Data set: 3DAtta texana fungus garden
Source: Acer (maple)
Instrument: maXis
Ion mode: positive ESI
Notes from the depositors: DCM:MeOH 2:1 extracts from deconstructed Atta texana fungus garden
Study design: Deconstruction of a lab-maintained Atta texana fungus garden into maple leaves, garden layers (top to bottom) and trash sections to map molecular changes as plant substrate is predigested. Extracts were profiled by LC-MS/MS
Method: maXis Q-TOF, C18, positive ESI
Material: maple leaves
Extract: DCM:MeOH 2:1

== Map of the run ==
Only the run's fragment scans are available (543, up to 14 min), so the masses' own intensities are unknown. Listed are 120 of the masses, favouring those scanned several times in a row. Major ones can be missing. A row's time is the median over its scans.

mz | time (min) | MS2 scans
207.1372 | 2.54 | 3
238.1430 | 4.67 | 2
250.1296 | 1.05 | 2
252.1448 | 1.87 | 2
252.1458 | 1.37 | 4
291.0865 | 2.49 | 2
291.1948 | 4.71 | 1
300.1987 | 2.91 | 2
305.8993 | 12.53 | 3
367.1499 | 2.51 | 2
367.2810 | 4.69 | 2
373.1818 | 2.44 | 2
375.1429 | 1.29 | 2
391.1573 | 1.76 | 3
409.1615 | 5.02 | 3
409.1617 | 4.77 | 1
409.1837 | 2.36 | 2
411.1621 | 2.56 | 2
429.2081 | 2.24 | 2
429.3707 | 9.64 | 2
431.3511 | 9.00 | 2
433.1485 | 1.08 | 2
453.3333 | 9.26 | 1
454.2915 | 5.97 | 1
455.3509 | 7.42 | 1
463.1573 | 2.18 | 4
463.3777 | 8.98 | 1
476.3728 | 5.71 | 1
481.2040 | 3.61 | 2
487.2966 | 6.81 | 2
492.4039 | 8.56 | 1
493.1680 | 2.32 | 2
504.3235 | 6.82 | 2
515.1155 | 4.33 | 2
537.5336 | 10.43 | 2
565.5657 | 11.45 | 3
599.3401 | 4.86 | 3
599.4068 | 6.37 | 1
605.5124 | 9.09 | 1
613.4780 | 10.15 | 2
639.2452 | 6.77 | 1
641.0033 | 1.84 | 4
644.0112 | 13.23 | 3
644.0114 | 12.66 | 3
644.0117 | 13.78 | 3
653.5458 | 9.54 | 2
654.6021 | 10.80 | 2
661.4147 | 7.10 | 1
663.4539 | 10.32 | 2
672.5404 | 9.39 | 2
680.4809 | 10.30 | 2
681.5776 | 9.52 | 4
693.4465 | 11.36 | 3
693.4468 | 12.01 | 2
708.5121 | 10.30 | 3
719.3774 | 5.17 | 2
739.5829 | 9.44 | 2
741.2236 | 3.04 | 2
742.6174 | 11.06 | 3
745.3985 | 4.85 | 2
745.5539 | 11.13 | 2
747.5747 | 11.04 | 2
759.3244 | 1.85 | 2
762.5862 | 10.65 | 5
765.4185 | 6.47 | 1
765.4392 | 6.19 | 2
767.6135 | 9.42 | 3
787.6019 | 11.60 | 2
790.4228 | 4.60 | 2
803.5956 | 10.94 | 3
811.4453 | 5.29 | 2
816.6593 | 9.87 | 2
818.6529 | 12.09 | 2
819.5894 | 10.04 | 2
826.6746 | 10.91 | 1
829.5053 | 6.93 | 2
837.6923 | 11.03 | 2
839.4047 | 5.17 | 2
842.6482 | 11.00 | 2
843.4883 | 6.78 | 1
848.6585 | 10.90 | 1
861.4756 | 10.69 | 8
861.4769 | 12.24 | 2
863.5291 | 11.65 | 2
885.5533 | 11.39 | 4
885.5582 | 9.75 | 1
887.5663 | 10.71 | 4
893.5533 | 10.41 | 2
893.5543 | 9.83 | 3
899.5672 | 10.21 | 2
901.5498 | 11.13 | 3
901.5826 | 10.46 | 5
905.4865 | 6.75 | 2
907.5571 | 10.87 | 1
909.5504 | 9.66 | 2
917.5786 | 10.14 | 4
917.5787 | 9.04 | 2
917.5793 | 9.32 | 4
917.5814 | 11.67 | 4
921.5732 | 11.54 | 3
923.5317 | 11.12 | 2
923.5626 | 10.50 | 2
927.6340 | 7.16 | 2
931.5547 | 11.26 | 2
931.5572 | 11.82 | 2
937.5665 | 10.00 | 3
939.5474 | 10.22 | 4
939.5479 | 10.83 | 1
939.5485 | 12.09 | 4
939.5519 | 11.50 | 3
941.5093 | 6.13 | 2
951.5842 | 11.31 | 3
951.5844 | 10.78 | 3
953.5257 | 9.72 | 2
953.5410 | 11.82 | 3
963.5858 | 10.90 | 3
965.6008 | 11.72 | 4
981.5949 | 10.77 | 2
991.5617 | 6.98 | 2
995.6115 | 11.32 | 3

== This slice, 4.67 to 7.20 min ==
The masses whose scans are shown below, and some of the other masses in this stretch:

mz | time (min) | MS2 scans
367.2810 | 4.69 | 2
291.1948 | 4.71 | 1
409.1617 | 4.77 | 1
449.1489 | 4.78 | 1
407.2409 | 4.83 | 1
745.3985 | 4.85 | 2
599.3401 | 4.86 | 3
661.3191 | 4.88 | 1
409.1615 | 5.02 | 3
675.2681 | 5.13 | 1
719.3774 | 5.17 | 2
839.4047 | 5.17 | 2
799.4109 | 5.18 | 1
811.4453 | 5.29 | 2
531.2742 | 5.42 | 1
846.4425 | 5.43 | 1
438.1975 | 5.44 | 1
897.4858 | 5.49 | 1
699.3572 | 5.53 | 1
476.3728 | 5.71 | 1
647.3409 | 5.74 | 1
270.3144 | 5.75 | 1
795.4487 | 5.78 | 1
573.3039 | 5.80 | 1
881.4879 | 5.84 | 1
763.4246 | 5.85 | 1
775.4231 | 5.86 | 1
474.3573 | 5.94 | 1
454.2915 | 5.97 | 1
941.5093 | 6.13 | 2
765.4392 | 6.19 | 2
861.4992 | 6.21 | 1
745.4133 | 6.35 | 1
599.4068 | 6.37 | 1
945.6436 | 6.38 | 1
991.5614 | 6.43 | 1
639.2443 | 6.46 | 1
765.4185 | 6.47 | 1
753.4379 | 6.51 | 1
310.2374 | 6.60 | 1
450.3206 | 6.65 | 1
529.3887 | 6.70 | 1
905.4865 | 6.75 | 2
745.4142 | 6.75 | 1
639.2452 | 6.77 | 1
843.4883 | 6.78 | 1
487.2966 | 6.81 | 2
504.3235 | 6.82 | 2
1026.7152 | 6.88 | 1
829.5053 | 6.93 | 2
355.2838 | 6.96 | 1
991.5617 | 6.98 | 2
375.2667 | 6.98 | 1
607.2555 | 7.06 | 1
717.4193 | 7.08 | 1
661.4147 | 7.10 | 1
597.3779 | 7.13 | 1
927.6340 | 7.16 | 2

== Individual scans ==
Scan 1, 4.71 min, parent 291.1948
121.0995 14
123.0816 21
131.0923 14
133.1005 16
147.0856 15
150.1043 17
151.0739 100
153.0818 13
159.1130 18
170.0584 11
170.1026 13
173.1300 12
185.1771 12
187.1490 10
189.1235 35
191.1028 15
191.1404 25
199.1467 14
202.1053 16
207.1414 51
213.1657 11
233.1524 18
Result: Fragment formulas: 233.1524 C15H21O2+, 199.1467 C15H19+, 187.1490 C14H19+, 133.1005 C10H13+. Tentative composition C18H27O3+. Some main peaks are unassigned, so the spectrum may be mixed.

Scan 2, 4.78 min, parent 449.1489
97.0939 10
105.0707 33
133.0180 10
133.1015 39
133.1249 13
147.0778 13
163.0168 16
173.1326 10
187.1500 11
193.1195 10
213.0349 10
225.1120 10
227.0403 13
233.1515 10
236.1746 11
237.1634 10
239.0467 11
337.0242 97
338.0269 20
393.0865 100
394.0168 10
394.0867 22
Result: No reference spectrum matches. Formula: undetermined. Mass differences fit C4H8 to 393.0865. Small ions: 173.1326 C13H17+, 133.1015 C10H13+, 105.0707 C8H9+.

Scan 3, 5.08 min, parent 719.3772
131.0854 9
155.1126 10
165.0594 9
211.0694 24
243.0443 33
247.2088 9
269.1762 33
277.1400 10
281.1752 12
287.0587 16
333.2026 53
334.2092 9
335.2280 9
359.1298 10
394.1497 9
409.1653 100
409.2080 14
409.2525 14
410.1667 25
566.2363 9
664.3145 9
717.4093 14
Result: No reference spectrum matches. Formula: undetermined. Small ions: 131.0854 C10H11+.

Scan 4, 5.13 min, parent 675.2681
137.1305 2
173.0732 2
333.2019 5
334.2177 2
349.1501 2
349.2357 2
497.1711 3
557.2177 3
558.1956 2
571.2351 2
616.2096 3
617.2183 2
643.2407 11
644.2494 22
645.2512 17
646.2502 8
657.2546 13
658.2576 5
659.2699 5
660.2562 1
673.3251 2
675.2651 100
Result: Level 4: C34H33F3N8O4 | [M+H]+.

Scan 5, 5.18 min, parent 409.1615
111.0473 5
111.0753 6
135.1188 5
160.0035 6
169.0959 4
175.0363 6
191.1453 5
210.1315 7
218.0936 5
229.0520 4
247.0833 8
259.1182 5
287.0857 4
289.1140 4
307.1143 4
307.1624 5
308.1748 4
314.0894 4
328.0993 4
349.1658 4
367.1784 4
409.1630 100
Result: Tentative composition C22H26NaO6+. A better scan would help confirm this.

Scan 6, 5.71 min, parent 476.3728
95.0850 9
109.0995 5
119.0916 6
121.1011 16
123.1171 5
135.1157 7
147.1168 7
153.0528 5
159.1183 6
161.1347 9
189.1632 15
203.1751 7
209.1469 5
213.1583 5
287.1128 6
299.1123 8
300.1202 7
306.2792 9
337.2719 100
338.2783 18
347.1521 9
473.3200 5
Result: Fragment formulas: 337.2719 C21H37O3+, 189.1632 C14H21+, 121.1011 C9H13+. Tentative composition C29H50NO4+. (p = 0.83)

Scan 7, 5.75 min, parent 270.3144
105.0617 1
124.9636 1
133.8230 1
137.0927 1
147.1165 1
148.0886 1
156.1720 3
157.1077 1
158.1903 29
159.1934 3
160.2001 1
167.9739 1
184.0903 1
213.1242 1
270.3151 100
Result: Tentative composition C18H40N+. A better scan would help confirm this. (p = 0.83)

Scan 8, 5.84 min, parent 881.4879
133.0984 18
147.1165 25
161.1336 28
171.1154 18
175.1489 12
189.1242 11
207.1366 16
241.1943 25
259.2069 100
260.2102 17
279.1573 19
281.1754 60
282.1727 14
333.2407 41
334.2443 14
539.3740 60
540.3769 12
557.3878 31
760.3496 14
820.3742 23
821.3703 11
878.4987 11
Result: Fragment formulas: 281.1754 C16H25O4+, 259.2069 C18H27O+. Tentative composition C46H73O16+. (p = 0.60)

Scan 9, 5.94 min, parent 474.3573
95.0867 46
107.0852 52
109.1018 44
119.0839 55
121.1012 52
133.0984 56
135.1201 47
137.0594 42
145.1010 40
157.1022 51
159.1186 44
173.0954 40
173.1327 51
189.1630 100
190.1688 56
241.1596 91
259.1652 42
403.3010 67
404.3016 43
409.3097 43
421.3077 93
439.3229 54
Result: Tentative composition C29H48NO4+. (p = 0.84)

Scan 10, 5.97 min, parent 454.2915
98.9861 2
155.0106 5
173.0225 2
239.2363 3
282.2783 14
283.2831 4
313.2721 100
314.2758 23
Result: Fragments: 313.2721 C19H37O3+, 282.2783 C18H36NO+, 155.0106 C3H8O5P+. Fragments are those of a lysophosphatidylethanolamine. Mass fits LPE 16:0, C21H44NO7P, as [M+H]+. Branching and the place of the chain on the backbone are not determined.

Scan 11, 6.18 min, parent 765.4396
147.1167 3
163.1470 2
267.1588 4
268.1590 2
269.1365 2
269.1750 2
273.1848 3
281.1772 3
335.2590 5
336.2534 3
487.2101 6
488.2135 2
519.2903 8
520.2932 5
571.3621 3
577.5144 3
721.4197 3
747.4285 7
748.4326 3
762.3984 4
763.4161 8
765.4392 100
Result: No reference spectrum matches. Formula: undetermined. Mass differences fit H2O to 747.4285. Small ions: 147.1167 C11H15+.

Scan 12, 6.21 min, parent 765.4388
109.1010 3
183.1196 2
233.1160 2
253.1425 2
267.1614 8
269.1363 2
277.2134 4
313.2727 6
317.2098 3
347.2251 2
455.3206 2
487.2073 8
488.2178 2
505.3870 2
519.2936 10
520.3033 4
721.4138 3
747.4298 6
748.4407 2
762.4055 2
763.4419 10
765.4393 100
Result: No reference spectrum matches. Formula: undetermined. Mass differences fit H2O to 747.4298. Small ions: 109.1010 C8H13+.

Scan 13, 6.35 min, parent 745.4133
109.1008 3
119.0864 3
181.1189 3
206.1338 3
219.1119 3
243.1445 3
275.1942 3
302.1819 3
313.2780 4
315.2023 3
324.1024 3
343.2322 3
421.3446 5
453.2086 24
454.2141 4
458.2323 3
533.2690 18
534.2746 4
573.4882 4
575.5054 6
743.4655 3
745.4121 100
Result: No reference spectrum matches. Formula: undetermined. Small ions: 109.1008 C8H13+.

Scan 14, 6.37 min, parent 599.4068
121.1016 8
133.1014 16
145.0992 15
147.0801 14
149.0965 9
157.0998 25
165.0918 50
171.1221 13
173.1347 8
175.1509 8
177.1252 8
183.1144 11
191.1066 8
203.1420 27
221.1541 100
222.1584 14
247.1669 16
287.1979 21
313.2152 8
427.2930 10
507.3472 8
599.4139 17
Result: Tentative composition C40H55O4+. (p = 0.76)

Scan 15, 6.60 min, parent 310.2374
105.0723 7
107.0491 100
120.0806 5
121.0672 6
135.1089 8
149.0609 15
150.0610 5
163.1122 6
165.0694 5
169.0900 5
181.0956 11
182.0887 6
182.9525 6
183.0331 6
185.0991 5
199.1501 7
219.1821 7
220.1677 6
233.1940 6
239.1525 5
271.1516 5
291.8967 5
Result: Tentative composition C18H32NO3+. (p = 0.84)

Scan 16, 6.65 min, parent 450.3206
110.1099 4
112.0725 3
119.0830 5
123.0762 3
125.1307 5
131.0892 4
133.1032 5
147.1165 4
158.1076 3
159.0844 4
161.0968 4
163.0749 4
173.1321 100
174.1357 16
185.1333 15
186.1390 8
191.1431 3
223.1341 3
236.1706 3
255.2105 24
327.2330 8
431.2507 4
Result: Peaks explained: 255.2105 C19H27+, 173.1321 C13H17+. Tentative composition C26H44NO5+. (p = 0.84)

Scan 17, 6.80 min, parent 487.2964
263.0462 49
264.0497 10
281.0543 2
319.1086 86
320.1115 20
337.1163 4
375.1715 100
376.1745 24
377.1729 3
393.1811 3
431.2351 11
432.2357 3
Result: Fragment formulas: 375.1715 C21H28O4P+, 319.1086 C17H20O4P+, 263.0462 C13H12O4P+. [M+H]+ of C29H43O4P; best candidate, uncertain: CC(C)(C)c1cc2c(c(C(C)(C)C)c1)OP(=O)(O)Oc1c(cc(C(C)(C)C)cc1C(C)(C)C)C2. (p = 0.53). Class: Organic phosphoric acids and derivatives.
Ranked candidates for C29H43O4P [M+H]+: CC(C)(C)c1cc2c(c(C(C)(C)C)c1)OP(=O)(O)Oc1c(cc(C(C)(C)C)cc1C(C)(C)C)C2: 0.53 | CC(C)(C)c1ccc2c(C(C)(C)C)c1Cc1c(C(C)(C)C)ccc(c1C(C)(C)C)OP(=O)(O)O2: 0.04 | COP1(=O)Oc2c(cc(C(C)(C)C)cc2C(C)(C)C)-c2cc(C(C)(C)C)cc(C(C)(C)C)c2O1: 0.04 | CC(C)(C)c1cc2c(c(C(C)(C)C)c1)Cc1c(cc(C(C)(C)C)cc1C(C)(C)C)OP(=O)(O)O2: 0.04 | none of these: 0.35

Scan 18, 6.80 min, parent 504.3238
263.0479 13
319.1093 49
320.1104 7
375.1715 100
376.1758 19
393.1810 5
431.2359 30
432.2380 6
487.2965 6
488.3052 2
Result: Elutes with scan 17, and together they fit one molecule, C29H43O4P, as [M+H]+ there and [M+NH4]+ here. Assigned product ions: 487.2965 C29H44O4P+, 431.2359 C25H36O4P+, 375.1715 C21H28O4P+, 319.1093 C17H20O4P+. [M+NH4]+ of C29H43O4P; best candidate, uncertain: CC(C)(C)c1cc2c(c(C(C)(C)C)c1)OP(=O)(O)Oc1c(cc(C(C)(C)C)cc1C(C)(C)C)C2. (p = 0.61).
Ranked candidates for C29H43O4P [M+NH4]+: CC(C)(C)c1cc2c(c(C(C)(C)C)c1)OP(=O)(O)Oc1c(cc(C(C)(C)C)cc1C(C)(C)C)C2: 0.61 | none of these: 0.39

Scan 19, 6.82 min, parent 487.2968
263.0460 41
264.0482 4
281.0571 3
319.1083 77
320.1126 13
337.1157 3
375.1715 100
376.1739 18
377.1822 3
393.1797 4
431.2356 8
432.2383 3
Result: [M+H]+ of C29H43O4P; best candidate, uncertain: CC(C)(C)c1cc2c(c(C(C)(C)C)c1)OP(=O)(O)Oc1c(cc(C(C)(C)C)cc1C(C)(C)C)C2. (p = 0.58). Class: Organic phosphoric acids and derivatives.
Ranked candidates for C29H43O4P [M+H]+: CC(C)(C)c1cc2c(c(C(C)(C)C)c1)OP(=O)(O)Oc1c(cc(C(C)(C)C)cc1C(C)(C)C)C2: 0.58 | none of these: 0.42

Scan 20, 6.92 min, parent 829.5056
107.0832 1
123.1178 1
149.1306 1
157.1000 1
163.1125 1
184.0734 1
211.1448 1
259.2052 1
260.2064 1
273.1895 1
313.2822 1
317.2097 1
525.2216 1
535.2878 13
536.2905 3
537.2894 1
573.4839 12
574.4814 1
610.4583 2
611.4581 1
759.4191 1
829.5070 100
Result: Tentative composition C45H74NaO12+. (p = 0.60)

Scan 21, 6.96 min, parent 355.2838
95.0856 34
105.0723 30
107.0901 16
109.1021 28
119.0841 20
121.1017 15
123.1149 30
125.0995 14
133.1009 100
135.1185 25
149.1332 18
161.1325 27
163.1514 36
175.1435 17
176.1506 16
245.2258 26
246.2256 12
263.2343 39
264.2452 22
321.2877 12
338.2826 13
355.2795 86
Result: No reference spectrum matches. Formula: undetermined. Small ions: 149.1332 C11H17+, 133.1009 C10H13+, 121.1017 C9H13+, 95.0856 C7H11+.

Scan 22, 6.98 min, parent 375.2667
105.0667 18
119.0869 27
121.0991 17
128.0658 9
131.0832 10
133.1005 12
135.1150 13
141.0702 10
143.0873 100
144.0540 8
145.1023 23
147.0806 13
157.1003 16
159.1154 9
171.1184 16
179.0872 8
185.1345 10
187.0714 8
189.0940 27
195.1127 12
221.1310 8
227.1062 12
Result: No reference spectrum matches. Formula: undetermined. Small ions: 157.1003 C12H13+, 141.0702 C11H9+, 133.1005 C10H13+.

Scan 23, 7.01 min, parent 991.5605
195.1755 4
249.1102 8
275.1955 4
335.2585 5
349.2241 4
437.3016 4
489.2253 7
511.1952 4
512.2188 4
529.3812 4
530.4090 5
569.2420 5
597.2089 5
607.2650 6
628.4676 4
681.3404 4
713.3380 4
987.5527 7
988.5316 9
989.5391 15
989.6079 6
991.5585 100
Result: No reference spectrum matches. Formula: undetermined.

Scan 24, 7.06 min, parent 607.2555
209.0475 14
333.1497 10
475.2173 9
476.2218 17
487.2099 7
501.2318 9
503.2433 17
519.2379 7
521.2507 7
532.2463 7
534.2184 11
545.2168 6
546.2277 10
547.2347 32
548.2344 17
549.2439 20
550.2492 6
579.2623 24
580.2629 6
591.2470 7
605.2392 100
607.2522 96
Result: Tentative composition C35H35N4O6+.

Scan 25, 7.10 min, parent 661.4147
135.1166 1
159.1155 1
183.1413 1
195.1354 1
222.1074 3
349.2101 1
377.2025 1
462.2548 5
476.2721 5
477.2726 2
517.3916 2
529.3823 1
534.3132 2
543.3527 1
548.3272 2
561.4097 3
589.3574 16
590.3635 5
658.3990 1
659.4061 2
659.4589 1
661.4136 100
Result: Ion C33H58N4NaO8+, likely [M+Na]+ of C33H58N4O8; structure open. (p = 0.88). Class: Peptidomimetics.
Ranked candidates for C33H58N4O8 [M+Na]+: CC(C)CC1NC(=O)C(C(C)C)NC(=O)CC(C)COC(=O)C(CC(C)C)N(C)C(=O)C(C(C)C)NC(=O)C(C(C)C)OC1=O: 0.14 | Sporidesmolide-I, CC(C)CC1N=C(O)C(C(C)C)N=C(O)C(C(C)C)OC(=O)C(CC(C)C)N(C)C(=O)C(C(C)C)N=C(O)C(C(C)C)OC1=O: 0.05 | none of these: 0.81

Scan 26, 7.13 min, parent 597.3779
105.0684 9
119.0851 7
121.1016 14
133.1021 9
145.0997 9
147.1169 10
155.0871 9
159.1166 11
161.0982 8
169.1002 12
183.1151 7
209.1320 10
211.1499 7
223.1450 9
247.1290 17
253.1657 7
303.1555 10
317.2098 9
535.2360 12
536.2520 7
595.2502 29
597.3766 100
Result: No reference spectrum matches. Formula: undetermined. Small ions: 169.1002 C13H13+, 159.1166 C12H15+, 147.1169 C11H15+, 121.1016 C9H13+, 119.0851 C9H11+.

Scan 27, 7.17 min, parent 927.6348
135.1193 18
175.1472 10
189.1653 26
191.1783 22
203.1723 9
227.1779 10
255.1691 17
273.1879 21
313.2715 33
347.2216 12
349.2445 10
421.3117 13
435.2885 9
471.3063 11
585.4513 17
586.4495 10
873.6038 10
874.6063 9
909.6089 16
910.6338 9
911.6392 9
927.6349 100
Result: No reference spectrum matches. Formula: undetermined. Mass differences fit 3 H2O to 873.6038.

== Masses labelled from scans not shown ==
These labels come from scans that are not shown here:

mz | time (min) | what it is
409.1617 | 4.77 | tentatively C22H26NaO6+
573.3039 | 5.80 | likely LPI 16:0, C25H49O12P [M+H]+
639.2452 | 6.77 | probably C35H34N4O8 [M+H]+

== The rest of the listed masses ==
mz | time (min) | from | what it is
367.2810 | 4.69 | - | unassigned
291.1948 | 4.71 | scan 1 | tentatively C18H27O3+ (the spectrum may be mixed)
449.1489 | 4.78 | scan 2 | unassigned
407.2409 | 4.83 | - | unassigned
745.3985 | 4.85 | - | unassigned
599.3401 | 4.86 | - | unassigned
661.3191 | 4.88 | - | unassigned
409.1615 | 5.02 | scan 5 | tentatively C22H26NaO6+
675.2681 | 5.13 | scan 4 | probably C34H33F3N8O4 [M+H]+
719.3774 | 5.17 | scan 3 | unassigned
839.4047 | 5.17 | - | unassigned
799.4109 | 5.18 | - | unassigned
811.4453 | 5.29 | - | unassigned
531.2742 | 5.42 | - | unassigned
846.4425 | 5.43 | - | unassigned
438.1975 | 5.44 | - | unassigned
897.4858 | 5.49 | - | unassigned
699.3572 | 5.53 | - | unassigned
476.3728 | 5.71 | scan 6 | tentatively C29H50NO4+
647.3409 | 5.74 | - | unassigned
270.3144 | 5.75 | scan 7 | tentatively C18H40N+
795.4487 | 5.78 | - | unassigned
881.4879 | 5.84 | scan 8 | tentatively C46H73O16+
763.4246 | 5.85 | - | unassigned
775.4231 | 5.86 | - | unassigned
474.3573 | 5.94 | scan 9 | tentatively C29H48NO4+
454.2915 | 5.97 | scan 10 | LPE 16:0, C21H44NO7P [M+H]+
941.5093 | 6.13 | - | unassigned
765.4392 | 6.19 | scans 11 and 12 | unassigned
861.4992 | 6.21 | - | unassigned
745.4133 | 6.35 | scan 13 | unassigned
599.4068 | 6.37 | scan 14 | tentatively C40H55O4+
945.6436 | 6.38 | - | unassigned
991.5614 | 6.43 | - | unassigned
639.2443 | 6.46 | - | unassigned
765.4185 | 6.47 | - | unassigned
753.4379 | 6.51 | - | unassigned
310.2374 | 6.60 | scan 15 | tentatively C18H32NO3+
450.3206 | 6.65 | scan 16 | tentatively C26H44NO5+
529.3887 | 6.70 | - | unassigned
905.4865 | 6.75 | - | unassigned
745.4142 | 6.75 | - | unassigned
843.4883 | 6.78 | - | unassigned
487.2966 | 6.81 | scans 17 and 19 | tentatively CC(C)(C)c1cc2c(c(C(C)(C)C)c1)OP(=O)(O)Oc1c(cc(C(C)(C)C)cc1C(C)(C)C)C2, C29H43O4P [M+H]+, usually a lab contaminant
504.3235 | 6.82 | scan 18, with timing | probably [M+NH4]+ of the molecule that gives 487.2966 (C29H43O4P), usually a lab contaminant
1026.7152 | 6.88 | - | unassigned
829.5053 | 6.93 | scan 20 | tentatively C45H74NaO12+
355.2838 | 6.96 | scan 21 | unassigned
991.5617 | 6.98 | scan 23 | unassigned
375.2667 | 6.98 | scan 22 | unassigned
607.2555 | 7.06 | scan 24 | tentatively C35H35N4O6+
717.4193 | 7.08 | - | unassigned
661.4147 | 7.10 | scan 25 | probably C33H58N4O8 [M+Na]+
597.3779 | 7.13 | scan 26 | unassigned
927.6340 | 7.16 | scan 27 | unassigned

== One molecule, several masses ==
- At 6.81 min, 2 masses probably come from one molecule, tentatively CC(C)(C)c1cc2c(c(C(C)(C)C)c1)OP(=O)(O)Oc1c(cc(C(C)(C)C)cc1C(C)(C)C)C2 (C29H43O4P), usually a lab contaminant: 487.2966 [M+H]+ and 504.3235 [M+NH4]+.